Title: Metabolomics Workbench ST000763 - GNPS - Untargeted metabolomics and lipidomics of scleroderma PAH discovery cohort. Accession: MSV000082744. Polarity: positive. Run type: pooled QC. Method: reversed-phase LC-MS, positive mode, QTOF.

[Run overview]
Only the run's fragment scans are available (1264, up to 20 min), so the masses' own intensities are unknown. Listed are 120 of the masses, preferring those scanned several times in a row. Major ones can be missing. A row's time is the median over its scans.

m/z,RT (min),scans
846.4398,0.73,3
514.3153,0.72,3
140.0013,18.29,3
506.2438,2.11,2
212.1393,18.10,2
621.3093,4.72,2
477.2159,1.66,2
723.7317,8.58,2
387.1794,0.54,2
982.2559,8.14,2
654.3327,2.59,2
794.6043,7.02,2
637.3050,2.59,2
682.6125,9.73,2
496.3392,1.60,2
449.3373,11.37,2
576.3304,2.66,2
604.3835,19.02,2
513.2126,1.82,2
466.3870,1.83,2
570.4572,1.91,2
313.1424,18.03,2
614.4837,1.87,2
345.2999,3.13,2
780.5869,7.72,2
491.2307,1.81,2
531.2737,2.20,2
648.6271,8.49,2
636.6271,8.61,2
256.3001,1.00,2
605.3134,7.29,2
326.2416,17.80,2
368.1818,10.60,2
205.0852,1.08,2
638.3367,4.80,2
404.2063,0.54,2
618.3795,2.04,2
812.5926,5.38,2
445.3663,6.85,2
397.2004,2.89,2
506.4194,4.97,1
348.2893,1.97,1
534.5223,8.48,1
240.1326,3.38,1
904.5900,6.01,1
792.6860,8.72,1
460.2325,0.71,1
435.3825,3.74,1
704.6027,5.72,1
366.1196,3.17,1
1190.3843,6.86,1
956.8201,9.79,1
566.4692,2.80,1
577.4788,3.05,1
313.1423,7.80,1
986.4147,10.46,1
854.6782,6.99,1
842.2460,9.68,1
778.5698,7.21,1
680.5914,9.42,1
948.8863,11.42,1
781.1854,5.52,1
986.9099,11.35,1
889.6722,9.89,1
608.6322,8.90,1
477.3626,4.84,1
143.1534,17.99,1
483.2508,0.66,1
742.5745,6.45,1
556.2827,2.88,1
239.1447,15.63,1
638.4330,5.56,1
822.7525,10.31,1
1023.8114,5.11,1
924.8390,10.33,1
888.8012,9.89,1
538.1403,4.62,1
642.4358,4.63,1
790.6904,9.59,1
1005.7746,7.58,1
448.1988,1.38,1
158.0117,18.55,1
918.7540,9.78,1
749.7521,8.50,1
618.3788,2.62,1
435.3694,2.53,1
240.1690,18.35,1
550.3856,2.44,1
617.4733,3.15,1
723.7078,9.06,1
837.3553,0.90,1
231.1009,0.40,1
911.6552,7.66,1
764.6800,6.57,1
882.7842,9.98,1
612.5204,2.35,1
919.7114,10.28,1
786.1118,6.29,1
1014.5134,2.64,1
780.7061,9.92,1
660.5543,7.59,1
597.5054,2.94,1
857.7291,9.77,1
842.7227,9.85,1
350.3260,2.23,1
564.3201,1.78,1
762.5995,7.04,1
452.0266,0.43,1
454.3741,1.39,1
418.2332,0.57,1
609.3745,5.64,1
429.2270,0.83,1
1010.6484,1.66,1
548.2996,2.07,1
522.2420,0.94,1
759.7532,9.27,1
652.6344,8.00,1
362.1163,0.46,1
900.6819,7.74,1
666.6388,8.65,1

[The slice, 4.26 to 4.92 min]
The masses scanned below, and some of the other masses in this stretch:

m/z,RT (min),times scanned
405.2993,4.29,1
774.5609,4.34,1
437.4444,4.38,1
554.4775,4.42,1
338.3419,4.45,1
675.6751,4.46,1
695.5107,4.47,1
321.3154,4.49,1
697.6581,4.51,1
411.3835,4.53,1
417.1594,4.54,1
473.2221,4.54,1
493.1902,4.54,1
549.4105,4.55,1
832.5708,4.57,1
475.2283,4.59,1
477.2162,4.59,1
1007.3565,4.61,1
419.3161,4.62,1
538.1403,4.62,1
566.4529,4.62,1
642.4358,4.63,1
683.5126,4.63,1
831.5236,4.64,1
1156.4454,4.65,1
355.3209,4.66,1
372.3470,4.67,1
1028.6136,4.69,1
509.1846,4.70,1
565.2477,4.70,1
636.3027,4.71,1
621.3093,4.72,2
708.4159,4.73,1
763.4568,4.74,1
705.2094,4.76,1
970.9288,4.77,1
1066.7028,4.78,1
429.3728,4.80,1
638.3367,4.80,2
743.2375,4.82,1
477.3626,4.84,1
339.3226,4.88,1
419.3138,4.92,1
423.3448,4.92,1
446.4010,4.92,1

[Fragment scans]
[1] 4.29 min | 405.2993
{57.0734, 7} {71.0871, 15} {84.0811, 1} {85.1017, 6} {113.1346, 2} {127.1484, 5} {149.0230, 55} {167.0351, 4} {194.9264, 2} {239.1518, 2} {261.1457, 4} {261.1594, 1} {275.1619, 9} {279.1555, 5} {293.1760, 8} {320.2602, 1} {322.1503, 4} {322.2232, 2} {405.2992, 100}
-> Likely formula C25H40O4 ([M+H]+, ion C25H41O4+). Likely class: Benzene and substituted derivatives. A better scan would help confirm this.
Peak assignments: 405.2992 = C25H41O4+ precursor; 293.1760 = C17H25O4+; 149.0230 = C8H5O3+; 127.1484 = C9H19+; 85.1017 = C6H13+
Chance of each structure for C25H40O4 [M+H]+: CC(C)CCCCCCOC(=O)c1ccccc1C(=O)OCCCCCC(C)C: 0.12; 2-O-nonyl 1-O-octyl benzene-1,2-dicarboxylate, CCCCCCCCCOC(=O)c1ccccc1C(=O)OCCCCCCCC: 0.05; 2-O-nonan-2-yl 1-O-octyl benzene-1,2-dicarboxylate, CCCCCCCCOC(=O)c1ccccc1C(=O)OC(C)CCCCCCC: 0.04; 2-O-(6-methylheptyl) 1-O-nonyl benzene-1,2-dicarboxylate, CCCCCCCCCOC(=O)c1ccccc1C(=O)OCCCCCC(C)C: 0.04; something else: 0.75

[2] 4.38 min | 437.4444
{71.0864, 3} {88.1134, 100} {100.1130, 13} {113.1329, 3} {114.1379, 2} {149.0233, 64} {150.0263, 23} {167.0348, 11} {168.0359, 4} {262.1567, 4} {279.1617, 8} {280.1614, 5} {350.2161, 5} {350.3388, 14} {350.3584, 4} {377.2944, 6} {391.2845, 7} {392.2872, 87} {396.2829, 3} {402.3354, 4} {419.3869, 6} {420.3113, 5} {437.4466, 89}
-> Best ion formula, uncertain: C28H57N2O+. A better scan would help confirm this.

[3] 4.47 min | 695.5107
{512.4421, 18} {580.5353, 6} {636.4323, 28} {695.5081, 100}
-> Composition C37H73N2NaO6P+; not identified further. A better scan would help confirm this.

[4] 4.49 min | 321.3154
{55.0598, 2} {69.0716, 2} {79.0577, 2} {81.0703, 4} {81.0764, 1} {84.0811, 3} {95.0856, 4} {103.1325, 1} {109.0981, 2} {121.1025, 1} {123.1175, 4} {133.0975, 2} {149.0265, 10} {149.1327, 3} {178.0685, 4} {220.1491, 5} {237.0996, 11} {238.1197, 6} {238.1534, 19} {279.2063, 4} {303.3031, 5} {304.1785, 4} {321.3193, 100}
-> Fragments with one fitting formula: 149.1327 C11H17+, 123.1175 C9H15+, 95.0856 C7H11+, 84.0811 C5H10N+, 81.0703 C6H9+. Often a marker: 84.0811 (lysine or pipecolate immonium); isomers are possible. No formula scored well. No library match.

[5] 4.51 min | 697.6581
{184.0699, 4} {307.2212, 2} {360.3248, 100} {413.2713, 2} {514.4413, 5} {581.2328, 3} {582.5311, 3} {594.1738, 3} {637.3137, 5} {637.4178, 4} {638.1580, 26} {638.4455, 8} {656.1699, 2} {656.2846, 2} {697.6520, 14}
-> Composition C44H86N2NaO2+; not identified further. This ion alone may not settle the call.

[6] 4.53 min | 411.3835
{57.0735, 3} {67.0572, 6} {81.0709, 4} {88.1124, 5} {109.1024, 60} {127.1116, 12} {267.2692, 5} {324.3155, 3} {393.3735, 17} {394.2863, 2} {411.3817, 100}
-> Best ion formula, uncertain: C26H51O3+. A better scan would help confirm this.

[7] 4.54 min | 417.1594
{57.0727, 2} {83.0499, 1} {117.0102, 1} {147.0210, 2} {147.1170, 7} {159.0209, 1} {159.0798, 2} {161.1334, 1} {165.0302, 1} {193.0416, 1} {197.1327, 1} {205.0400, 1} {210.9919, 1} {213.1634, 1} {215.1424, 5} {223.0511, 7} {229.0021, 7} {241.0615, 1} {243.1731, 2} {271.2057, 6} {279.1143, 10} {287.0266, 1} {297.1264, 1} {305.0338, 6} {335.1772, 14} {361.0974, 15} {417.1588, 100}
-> [M+H]+ of C19H30O6P2; best candidate, uncertain: CC(C)(C)c1ccc(OP2OCC3(COP(O)OC3)CO2)c(C(C)(C)C)c1. Likely class: Benzene and substituted derivatives.
Peak assignments: 417.1588 = C19H31O6P2+ precursor; 361.0974 = C15H23O6P2+ (loss of C4H8); 335.1772 = C19H28O3P+ (loss of H3O3P); 305.0338 = C11H15O6P2+; 279.1143 = C15H20O3P+; 243.1731 = C17H23O+; 229.0021 = C5H11O6P2+; 223.0511 = C11H12O3P+; 215.1424 = C15H19O+; 213.1634 = C16H21+; 210.9919 = C5H9O5P2+; 205.0400 = C4H15O5P2+; 161.1334 = C12H17+; 159.0798 = C11H11O+; 147.1170 = C11H15+; 147.0210 = C5H8O3P+; 83.0499 = C5H7O+
Chance of each structure for C19H30O6P2 [M+H]+: CC(C)(C)c1ccc(OP2OCC3(COP(O)OC3)CO2)c(C(C)(C)C)c1: 0.60; something else: 0.40

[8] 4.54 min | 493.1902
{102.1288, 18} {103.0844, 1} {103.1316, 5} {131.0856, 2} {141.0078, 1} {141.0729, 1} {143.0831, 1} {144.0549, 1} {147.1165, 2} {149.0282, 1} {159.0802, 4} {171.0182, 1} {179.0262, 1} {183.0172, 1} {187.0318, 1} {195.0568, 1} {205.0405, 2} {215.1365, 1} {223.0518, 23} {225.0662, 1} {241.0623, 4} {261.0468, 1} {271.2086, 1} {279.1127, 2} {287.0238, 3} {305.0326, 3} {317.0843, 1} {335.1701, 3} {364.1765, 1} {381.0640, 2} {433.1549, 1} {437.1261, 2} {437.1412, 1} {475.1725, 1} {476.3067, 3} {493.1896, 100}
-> Likely formula C25H34O6P2 ([M+H]+, ion C25H35O6P2+). Likely class: Benzene and substituted derivatives.
Peak assignments: 493.1896 = C25H35O6P2+ precursor; 437.1261 = C21H27O6P2+ (loss of C4H8); 381.0640 = C17H19O6P2+; 305.0326 = C11H15O6P2+; 287.0238 = C11H13O5P2+; 279.1127 = C8H25O6P2+; 223.0518 = C11H12O3P+; 159.0802 = C11H11O+; 147.1165 = C11H15+; 131.0856 = C10H11+
Chance of each structure for C25H34O6P2 [M+H]+: CC(C)(C)c1ccccc1OP1OCC2(CO1)COP(Oc1ccccc1C(C)(C)C)OC2: 0.23; CC(C)(C)c1ccc(OP2OCC3(COP(Oc4ccccc4)OC3)CO2)c(C(C)(C)C)c1 (in silico): 0.13; something else: 0.64

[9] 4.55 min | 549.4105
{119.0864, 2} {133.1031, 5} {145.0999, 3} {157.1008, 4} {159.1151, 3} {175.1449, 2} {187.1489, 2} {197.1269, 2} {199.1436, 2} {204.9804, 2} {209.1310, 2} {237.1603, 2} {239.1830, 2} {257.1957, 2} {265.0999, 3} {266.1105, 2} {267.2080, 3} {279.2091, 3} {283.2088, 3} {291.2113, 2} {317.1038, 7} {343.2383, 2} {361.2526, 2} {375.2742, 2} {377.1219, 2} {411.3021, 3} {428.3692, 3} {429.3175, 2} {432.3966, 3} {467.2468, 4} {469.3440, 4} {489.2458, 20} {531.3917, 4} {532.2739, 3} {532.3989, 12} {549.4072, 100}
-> Fragments with one fitting formula: 157.1008 C12H13+, 119.0864 C9H11+. No formula scored well. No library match.

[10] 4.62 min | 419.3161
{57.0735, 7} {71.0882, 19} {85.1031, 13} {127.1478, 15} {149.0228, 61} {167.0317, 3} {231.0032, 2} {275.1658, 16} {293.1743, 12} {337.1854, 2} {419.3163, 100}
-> Likely formula C26H42O4 ([M+H]+, ion C26H43O4+). Likely class: Benzene and substituted derivatives. A better scan would help confirm this.
Peak assignments: 419.3163 = C26H43O4+ precursor; 293.1743 = C17H25O4+; 275.1658 = C17H23O3+; 149.0228 = C8H5O3+; 127.1478 = C9H19+
Chance of each structure for C26H42O4 [M+H]+: Bis(3,5,5-trimethylhexyl) phthalate, CC(CCOC(=O)c1ccccc1C(=O)OCCC(C)CC(C)(C)C)CC(C)(C)C: 0.09; bis(4,5-dimethylheptyl) benzene-1,2-dicarboxylate, CCC(C)C(C)CCCOC(=O)c1ccccc1C(=O)OCCCC(C)C(C)CC: 0.04; bis(4,6-dimethylheptyl) benzene-1,2-dicarboxylate, CC(C)CC(C)CCCOC(=O)c1ccccc1C(=O)OCCCC(C)CC(C)C: 0.03; bis(4,5,5-trimethylhexyl) benzene-1,2-dicarboxylate, CC(CCCOC(=O)c1ccccc1C(=O)OCCCC(C)C(C)(C)C)C(C)(C)C: 0.03; something else: 0.81

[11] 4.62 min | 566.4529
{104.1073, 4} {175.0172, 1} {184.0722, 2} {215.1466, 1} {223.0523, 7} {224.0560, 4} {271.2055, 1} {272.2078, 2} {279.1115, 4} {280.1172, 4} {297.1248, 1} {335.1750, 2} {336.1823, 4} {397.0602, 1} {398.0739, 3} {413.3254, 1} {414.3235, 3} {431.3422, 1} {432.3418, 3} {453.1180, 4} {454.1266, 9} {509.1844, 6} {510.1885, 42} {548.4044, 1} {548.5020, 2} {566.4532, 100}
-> Best ion formula, uncertain: C30H65NO6P+.

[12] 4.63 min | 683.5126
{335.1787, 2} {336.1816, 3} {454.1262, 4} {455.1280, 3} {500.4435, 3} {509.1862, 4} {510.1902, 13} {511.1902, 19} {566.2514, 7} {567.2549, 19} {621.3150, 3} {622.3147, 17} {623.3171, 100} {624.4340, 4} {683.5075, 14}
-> Best ion formula, uncertain: C36H73N2NaO6P+. Some main peaks are unassigned, so the spectrum may be mixed.

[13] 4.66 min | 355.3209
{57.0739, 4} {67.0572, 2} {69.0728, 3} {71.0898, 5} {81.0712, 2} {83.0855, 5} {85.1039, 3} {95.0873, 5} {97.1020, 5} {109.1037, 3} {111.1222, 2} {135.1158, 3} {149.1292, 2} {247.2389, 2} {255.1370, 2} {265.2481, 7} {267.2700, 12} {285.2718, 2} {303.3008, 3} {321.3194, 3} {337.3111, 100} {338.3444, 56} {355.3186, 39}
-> Best ion formula, uncertain: C22H43O3+. This ion alone may not settle the call.
Peak assignments: 355.3186 = C22H43O3+ precursor; 337.3111 = C22H41O2+ (loss of H2O); 97.1020 = C7H13+; 83.0855 = C6H11+

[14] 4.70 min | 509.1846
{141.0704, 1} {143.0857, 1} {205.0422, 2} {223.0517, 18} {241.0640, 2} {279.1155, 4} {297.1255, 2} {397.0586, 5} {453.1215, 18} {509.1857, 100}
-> Reads as metal adduct ion.

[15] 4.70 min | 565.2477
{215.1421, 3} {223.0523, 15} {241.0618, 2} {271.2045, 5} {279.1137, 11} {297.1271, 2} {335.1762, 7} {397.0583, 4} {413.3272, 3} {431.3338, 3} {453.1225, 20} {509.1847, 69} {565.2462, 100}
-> Best ion formula, uncertain: C29H43O7P2+.
Peak assignments: 565.2462 = C29H43O7P2+ precursor; 509.1847 = C25H35O7P2+ (loss of C4H8); 453.1225 = C21H27O7P2+; 397.0583 = C17H19O7P2+; 271.2045 = C19H27O+; 223.0523 = C11H12O3P+

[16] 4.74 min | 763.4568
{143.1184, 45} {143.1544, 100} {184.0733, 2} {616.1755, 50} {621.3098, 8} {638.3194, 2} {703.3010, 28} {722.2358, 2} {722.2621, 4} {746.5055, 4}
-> Fragments with one fitting formula: 143.1544 C8H19N2+, 143.1184 C7H15N2O+. No formula scored well. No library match.

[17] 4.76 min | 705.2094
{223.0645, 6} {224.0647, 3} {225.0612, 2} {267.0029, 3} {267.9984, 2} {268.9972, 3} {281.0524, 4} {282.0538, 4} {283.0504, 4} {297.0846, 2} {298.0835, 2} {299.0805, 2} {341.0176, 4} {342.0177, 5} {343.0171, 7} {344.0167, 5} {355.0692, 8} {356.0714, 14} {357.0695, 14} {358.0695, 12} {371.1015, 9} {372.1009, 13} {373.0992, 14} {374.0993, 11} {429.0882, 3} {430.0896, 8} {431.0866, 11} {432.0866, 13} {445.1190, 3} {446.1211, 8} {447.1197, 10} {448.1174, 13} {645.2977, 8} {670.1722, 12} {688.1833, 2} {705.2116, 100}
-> Losses from the precursor: NH3 to 688.1833, H2O + NH3 to 670.1722. No formula scored well. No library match.

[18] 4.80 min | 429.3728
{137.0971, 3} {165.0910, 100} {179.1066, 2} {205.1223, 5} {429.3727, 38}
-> Best ion formula, uncertain: C29H49O2+.
Peak assignments: 429.3727 = C29H49O2+ precursor; 205.1223 = C13H17O2+; 165.0910 = C10H13O2+

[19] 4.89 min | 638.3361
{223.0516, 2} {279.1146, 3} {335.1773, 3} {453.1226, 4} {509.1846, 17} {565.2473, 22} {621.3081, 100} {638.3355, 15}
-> Best ion formula, uncertain: C33H54NO7P2+.
Peak assignments: 638.3355 = C33H54NO7P2+ precursor; 621.3081 = C33H51O7P2+ (loss of NH3); 565.2473 = C29H43O7P2+ (loss of C4H11N); 509.1846 = C25H35O7P2+; 453.1226 = C21H27O7P2+
Chance of each structure for C33H50O7P2 [M+NH4]+: CC(C)(C)c1ccc(OP2OCC3(CO2)COP(=O)(Oc2ccc(C(C)(C)C)cc2C(C)(C)C)OC3)c(C(C)(C)C)c1: 0.39; something else: 0.61

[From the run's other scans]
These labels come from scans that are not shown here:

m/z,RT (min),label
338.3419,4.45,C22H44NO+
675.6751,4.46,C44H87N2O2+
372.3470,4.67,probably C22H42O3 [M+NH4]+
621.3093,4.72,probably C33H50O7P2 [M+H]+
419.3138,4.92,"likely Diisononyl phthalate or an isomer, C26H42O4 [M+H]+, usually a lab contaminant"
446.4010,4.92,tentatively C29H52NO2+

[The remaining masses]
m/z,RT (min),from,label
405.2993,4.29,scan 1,probably C25H40O4 [M+H]+
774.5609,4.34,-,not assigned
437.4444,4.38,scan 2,tentatively C28H57N2O+
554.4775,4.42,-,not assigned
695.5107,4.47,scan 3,probably C37H73N2NaO6P+
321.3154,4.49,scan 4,not assigned
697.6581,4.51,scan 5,probably C44H86N2NaO2+
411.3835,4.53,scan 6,tentatively C26H51O3+
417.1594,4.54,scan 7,"tentatively CC(C)(C)c1ccc(OP2OCC3(COP(O)OC3)CO2)c(C(C)(C)C)c1, C19H30O6P2 [M+H]+, usually a lab contaminant"
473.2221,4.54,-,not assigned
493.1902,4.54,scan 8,probably C25H34O6P2 [M+H]+
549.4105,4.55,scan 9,not assigned
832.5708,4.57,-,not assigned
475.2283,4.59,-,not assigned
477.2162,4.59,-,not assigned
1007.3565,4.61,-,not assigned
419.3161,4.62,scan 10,probably C26H42O4 [M+H]+
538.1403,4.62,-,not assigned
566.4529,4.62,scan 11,tentatively C30H65NO6P+
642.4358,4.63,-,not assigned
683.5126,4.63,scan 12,tentatively C36H73N2NaO6P+ (the spectrum may be mixed)
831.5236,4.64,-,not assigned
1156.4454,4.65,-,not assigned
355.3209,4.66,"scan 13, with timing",probably [M+H]+ of the molecule that gives 372.3470 (C22H42O3)
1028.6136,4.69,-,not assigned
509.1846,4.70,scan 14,probably a metal adduct ion
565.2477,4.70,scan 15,tentatively C29H43O7P2+
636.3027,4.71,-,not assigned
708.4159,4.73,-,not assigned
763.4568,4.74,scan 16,not assigned
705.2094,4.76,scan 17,not assigned
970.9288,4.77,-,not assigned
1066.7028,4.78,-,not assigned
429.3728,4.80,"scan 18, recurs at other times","tentatively C29H49O2+ (perhaps background, or a peak's tail)"
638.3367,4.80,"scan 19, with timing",probably [M+NH4]+ of the molecule that gives 621.3093 (C33H50O7P2)
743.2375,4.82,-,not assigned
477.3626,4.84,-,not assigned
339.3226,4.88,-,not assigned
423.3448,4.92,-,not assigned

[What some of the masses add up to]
- At 4.67 min, 2 masses probably come from one molecule, C22H42O3: 372.3470 [M+NH4]+ and 355.3209 [M+H]+.
- At 4.72 min, 2 masses probably come from one molecule, C33H50O7P2: 621.3093 [M+H]+ and 638.3367 [M+NH4]+.